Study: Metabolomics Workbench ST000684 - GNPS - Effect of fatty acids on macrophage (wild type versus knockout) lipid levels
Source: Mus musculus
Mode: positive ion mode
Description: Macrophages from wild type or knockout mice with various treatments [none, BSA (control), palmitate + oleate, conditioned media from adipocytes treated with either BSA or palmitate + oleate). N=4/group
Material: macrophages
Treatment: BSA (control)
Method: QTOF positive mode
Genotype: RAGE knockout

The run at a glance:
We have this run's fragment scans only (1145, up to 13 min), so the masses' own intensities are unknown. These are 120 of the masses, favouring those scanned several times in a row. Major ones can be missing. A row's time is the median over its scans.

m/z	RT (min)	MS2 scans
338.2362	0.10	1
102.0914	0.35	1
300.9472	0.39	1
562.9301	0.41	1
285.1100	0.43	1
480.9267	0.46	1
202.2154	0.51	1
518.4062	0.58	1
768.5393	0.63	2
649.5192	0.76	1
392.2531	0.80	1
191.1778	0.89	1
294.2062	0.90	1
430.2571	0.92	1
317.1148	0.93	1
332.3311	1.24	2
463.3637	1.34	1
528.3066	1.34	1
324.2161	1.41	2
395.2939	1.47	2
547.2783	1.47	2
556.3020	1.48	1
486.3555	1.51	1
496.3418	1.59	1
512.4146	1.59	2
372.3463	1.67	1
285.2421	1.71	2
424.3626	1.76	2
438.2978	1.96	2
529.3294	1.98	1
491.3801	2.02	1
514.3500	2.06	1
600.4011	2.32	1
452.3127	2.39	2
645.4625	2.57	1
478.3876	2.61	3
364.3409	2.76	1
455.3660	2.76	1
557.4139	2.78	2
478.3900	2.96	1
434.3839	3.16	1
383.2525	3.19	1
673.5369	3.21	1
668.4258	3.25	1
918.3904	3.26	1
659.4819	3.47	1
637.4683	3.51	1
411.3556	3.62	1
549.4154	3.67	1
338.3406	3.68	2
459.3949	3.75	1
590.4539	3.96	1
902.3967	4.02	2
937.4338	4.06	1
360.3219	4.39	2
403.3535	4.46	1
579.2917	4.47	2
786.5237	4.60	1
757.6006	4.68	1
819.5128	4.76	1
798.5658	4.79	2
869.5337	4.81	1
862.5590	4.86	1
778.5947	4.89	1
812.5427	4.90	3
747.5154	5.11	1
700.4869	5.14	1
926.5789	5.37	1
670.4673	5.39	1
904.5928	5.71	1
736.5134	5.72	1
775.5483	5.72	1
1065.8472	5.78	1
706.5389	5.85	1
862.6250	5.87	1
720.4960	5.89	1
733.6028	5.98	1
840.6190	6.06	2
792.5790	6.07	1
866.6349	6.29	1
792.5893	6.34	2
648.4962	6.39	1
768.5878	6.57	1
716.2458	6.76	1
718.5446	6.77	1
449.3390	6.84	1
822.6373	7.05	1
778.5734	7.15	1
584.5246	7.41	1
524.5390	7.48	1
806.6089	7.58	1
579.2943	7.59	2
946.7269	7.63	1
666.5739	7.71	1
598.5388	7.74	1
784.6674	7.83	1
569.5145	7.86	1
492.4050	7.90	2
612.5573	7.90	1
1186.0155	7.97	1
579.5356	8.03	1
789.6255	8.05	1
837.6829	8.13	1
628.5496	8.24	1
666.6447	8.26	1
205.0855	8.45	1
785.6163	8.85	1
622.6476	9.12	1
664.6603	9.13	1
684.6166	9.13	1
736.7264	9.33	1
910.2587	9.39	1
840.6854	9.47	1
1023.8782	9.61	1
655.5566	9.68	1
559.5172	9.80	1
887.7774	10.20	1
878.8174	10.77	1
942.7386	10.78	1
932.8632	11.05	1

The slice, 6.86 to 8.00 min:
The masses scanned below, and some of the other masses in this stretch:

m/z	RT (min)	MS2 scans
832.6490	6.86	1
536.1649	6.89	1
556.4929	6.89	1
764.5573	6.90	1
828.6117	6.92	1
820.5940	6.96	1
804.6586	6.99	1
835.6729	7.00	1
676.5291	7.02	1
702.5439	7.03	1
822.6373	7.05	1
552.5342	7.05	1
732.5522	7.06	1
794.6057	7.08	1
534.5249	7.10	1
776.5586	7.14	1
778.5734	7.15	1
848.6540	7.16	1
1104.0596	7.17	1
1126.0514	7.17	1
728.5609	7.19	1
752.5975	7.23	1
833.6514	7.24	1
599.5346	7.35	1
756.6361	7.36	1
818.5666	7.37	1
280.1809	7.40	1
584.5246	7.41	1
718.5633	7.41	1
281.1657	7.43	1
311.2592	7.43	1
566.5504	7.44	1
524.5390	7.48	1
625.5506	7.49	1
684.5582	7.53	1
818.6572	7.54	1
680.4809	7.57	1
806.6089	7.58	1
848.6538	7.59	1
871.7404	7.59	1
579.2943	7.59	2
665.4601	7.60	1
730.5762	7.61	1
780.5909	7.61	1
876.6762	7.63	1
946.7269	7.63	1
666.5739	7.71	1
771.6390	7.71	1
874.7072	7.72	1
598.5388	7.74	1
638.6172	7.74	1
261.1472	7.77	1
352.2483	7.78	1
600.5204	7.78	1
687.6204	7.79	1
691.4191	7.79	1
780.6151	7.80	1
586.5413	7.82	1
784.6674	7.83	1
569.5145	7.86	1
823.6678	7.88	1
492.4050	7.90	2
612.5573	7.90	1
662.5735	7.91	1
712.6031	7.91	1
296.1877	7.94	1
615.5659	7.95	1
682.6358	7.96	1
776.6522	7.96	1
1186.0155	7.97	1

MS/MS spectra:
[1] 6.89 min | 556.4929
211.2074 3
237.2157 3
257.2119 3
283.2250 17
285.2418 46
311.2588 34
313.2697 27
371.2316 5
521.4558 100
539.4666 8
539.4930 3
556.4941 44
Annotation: Level 3: DG 30:1 | C33H62O5 | [M+NH4]+.
Peak assignments:
  283.2250 C17H31O3+
  285.2418 C17H33O3+
  311.2588 C19H35O3+
  521.4558 C33H61O4+ (loss of H2O + NH3)
  539.4666 C33H63O5+ (loss of NH3)
  556.4941 C33H66NO5+ (precursor)

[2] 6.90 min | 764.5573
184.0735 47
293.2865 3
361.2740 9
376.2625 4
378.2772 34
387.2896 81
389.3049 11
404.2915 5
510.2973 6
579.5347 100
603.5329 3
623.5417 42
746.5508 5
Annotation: The ion is C44H79NO7P+. (p = 1.00). Likely class: Glycerophospholipids.
Peak assignments:
  184.0735 C5H15NO4P+
  361.2740 C23H37O3+
  376.2625 C26H34NO+
  387.2896 C25H39O3+
  389.3049 C25H41O3+
  510.2973 C27H45NO6P+
  579.5347 C37H71O4+ (loss of C7H8NO3P)

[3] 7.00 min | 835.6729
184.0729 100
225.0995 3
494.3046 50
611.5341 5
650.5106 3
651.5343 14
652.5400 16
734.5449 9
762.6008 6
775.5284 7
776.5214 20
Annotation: Tentatively the lipid SM 44:5;O2 (C49H91N2O6P, [M+H]+). A better scan would help confirm this. (p = 0.67).
Peak assignments:
  184.0729 C5H15NO4P+
  651.5343 C39H74NO4P+•
  652.5400 C39H75NO4P+ (loss of C10H17NO2)
  734.5449 C43H77NO6P+ (loss of C6H15N)

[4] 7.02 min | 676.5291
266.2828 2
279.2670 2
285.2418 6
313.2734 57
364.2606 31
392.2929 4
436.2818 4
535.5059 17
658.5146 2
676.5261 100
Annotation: [M+H]+ of C37H74NO7P. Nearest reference: PE O-32:1; the fit is partial.
Peak assignments:
  266.2828 C18H36N+
  285.2418 C17H33O3+
  313.2734 C19H37O3+
  392.2929 C20H43NO4P+
  676.5261 C37H75NO7P+ (precursor)

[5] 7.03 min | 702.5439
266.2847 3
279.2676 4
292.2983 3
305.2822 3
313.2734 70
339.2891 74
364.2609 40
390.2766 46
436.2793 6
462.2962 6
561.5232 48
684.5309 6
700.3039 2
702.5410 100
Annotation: Ion C39H77NO7P+, likely [M+H]+ of C39H76NO7P; structure open. (p = 0.99). Likely class: Glycerophospholipids.
Peak assignments:
  266.2847 C18H36N+
  279.2676 C19H35O+
  313.2734 C19H37O3+
  339.2891 C21H39O3+
  390.2766 C20H41NO4P+
  436.2793 C21H43NO6P+
  462.2962 C23H45NO6P+
  561.5232 C37H69O3+ (loss of C2H8NO4P)
  684.5309 C39H75NO6P+ (loss of H2O)
  702.5410 C39H77NO7P+ (precursor)

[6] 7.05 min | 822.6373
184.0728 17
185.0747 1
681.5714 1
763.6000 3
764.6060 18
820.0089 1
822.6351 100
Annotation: Lipid: PC O-40:5 (C48H88NO7P, [M+H]+).
Peak assignments:
  184.0728 C5H15NO4P+
  763.6000 C46H84O6P+ (loss of C2H5NO)
  764.6060 C46H85O6P+•
  822.6351 C48H89NO7P+ (precursor)

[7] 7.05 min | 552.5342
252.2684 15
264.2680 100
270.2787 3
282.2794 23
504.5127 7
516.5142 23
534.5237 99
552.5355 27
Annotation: ceramide; Cer 18:1;O2/17:0; C35H69NO3; [M+H]+.
Peak assignments:
  252.2684 C17H34N+
  264.2680 C18H34N+
  282.2794 C18H36NO+
  504.5127 C34H66NO+ (loss of CH4O2)
  516.5142 C35H66NO+ (loss of 2 H2O)
  534.5237 C35H68NO2+ (loss of H2O)
  552.5355 C35H70NO3+ (precursor)

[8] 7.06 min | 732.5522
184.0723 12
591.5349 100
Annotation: The ion is C40H79NO8P+. (p = 0.99). Likely class: Glycerophospholipids.
Peak assignments:
  184.0723 C5H15NO4P+
  591.5349 C38H71O4+ (loss of C2H8NO4P)

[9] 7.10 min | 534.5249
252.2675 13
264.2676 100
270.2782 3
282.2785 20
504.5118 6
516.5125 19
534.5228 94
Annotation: Comes out with scan 7, and together they fit one molecule, C35H69NO3, as [M+H]+ there and [M+H-H2O]+ here. The ion is then C35H68NO2+.
Peak assignments:
  252.2675 C17H34N+
  264.2676 C18H34N+
  282.2785 C18H36NO+
  504.5118 C34H66NO+ (loss of CH2O)
  516.5125 C35H66NO+ (loss of H2O)
  534.5228 C35H68NO2+ (precursor)

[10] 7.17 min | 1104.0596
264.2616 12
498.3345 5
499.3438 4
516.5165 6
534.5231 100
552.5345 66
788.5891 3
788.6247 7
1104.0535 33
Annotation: Best ion formula, uncertain: C70H139N2O6+. Some main peaks are unassigned, so the spectrum may be mixed.

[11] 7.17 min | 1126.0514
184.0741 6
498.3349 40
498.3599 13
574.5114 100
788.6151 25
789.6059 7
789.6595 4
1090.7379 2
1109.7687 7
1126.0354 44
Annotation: Best ion formula, uncertain: C70H138N2NaO6+. This ion alone may not settle the call.

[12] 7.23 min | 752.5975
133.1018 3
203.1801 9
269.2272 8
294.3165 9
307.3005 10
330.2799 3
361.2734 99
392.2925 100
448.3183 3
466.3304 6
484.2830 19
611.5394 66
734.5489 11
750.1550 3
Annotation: Formula candidates: C44H83NO6P+, score 0.28. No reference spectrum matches.

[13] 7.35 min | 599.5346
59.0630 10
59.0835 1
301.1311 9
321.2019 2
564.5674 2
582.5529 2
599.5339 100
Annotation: Best ion formula, uncertain: C35H71N2O5+. This ion alone may not settle the call.

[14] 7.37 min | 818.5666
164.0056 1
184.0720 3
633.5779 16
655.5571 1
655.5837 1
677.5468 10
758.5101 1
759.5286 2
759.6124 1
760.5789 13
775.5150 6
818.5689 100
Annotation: Best ion formula, uncertain: C45H82NNaO8P+. (p = 0.86) Likely class: Glycerophospholipids.

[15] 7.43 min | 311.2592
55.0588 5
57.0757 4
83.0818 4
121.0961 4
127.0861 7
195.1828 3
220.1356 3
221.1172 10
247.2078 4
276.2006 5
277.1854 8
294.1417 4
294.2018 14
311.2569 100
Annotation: Formula: undetermined. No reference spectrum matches.

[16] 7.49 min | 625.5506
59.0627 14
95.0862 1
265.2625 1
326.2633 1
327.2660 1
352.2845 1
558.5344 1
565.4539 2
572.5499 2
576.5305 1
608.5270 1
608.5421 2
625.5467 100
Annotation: Best ion formula, uncertain: C37H73N2O5+. A better scan would help confirm this.

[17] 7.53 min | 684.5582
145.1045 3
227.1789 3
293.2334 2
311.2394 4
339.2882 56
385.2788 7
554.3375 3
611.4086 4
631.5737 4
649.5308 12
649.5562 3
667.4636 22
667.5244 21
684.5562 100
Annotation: Best ion formula, uncertain: C43H74NO5+.
Peak assignments:
  227.1789 C17H23+
  339.2882 C21H39O3+
  667.5244 C43H71O5+ (loss of NH3)
  684.5562 C43H74NO5+ (precursor)

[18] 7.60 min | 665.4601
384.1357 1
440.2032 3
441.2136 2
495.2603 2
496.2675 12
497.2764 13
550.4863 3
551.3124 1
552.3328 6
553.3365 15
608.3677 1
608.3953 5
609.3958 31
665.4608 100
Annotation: Best ion formula, uncertain: C42H64O4P+. The selected precursor is its M+2 isotope peak.

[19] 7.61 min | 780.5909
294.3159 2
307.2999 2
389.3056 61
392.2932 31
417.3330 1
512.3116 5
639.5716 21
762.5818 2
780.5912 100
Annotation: Tentatively the lipid PE O-40:5 (C45H82NO7P, [M+H]+). (p = 0.52).
Peak assignments:
  389.3056 C25H41O3+
  512.3116 C27H47NO6P+
  639.5716 C43H75O3+ (loss of C2H8NO4P)
  780.5912 C45H83NO7P+ (precursor)

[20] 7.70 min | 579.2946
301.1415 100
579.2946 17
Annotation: The ion is C32H44NaO8+. A better scan would help confirm this. (p = 0.95)

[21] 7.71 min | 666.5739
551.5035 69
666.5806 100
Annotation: Reads as inorganic or metal-containing ion. (p = 0.65)

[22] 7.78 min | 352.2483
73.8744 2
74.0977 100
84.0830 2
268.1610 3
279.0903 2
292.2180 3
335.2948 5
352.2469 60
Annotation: The ion is C20H34NO4+. A better scan would help confirm this.

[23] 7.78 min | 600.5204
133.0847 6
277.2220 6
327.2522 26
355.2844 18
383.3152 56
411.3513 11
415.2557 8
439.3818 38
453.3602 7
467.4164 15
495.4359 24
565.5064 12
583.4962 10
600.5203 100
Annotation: The ion is C35H70NO6+.

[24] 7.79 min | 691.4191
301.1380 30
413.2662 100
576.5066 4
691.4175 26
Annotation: Best ion formula, uncertain: C40H60NaO8+. (p = 0.68)

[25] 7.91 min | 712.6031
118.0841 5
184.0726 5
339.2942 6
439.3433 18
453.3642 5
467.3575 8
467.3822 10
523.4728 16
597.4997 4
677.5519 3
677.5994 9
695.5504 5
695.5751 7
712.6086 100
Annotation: Mass differences fit NH3 to 695.5751. Formula: undetermined. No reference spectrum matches.

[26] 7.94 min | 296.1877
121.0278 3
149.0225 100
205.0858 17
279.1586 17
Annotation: [M+NH4]+ of C16H22O4; probably Dibutyl phthalate, CCCCOC(=O)c1ccccc1C(=O)OCCCC or a near isomer. (p = 0.90). Likely class: Benzene and substituted derivatives.
Possible structures for C16H22O4 [M+NH4]+ (probability):
  45% Dibutyl phthalate, CCCCOC(=O)c1ccccc1C(=O)OCCCC
  3% Diisobutyl phthalate, CC(C)COC(=O)c1ccccc1C(=O)OCC(C)C
  52% none of these
Peak assignments:
  149.0225 C8H5O3+
  279.1586 C16H23O4+ (loss of NH3)

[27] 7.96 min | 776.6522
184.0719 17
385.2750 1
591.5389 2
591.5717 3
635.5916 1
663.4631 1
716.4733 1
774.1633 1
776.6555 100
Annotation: Level 3: PC O-36:0 | C44H90NO7P | [M+H]+.
Peak assignments:
  184.0719 C5H15NO4P+
  635.5916 C41H79O4+
  776.6555 C44H91NO7P+ (precursor)

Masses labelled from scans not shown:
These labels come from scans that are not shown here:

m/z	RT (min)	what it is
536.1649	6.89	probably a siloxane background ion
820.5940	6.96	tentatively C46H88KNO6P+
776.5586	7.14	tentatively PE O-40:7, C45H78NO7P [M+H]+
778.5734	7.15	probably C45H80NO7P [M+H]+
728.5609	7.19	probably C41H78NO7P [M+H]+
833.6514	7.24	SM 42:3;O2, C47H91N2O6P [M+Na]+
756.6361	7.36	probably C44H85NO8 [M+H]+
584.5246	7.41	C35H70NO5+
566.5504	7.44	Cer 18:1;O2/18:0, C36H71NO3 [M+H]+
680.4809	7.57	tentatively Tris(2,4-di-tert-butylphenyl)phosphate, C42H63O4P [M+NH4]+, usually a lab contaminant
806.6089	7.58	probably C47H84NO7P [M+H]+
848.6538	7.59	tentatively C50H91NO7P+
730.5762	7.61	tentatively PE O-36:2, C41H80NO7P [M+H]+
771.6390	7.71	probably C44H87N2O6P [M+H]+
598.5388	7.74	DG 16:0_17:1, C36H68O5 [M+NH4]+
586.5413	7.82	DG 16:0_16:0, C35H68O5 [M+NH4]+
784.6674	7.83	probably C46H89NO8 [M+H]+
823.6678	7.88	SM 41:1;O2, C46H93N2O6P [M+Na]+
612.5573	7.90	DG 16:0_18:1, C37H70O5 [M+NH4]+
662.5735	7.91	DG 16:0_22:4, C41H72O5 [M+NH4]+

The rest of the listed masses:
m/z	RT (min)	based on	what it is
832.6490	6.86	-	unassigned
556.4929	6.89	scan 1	DG 30:1, C33H62O5 [M+NH4]+
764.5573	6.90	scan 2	C44H79NO7P+
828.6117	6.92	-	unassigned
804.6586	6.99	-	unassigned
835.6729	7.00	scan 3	tentatively SM 44:5;O2, C49H91N2O6P [M+H]+
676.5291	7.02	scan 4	tentatively PE O-32:1 or an isomer, C37H74NO7P [M+H]+
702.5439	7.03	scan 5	probably C39H76NO7P [M+H]+
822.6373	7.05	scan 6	PC O-40:5, C48H88NO7P [M+H]+
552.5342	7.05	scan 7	Cer 18:1;O2/17:0, C35H69NO3 [M+H]+
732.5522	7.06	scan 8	C40H79NO8P+
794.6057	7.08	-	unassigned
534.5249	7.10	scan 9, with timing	probably [M+H-H2O]+ of the molecule that gives 552.5342 (Cer 18:1;O2/17:0)
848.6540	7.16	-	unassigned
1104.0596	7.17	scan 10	tentatively C70H139N2O6+ (the spectrum may be mixed)
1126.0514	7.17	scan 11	tentatively C70H138N2NaO6+
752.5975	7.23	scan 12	unassigned
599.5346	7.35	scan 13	tentatively C35H71N2O5+
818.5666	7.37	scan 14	tentatively C45H82NNaO8P+
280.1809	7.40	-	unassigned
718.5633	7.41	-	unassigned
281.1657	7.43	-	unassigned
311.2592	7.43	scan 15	unassigned
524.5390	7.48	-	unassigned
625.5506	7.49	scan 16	tentatively C37H73N2O5+
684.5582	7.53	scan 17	tentatively C43H74NO5+
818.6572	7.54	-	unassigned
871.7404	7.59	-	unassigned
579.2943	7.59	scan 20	probably C32H44NaO8+
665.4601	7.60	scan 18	perhaps an isotope peak of C42H64O4P+
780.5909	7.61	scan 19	tentatively PE O-40:5, C45H82NO7P [M+H]+
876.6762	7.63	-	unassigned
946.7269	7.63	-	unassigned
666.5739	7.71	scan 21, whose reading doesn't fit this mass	unassigned
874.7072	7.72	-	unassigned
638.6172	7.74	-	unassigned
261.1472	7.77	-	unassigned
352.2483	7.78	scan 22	probably C20H34NO4+
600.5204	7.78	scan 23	probably C35H70NO6+
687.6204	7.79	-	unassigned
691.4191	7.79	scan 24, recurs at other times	tentatively C40H60NaO8+ (perhaps background, or a peak's tail)
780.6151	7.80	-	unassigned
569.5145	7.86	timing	probably [M+H]+ of the molecule that gives 586.5413 (DG 16:0_16:0)
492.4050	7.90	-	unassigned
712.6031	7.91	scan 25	unassigned
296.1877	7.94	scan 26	likely Dibutyl phthalate or an isomer, C16H22O4 [M+NH4]+, usually a lab contaminant
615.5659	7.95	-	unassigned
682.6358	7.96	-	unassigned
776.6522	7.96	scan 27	PC O-36:0, C44H90NO7P [M+H]+
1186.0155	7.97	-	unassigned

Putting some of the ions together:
- At 7.05 min, 2 masses probably come from one molecule, Cer 18:1;O2/17:0 (C35H69NO3): 552.5342 [M+H]+ and 534.5249 [M+H-H2O]+.
- At 7.82 min, 2 masses probably come from one molecule, DG 16:0_16:0 (C35H68O5): 586.5413 [M+NH4]+ and 569.5145 [M+H]+.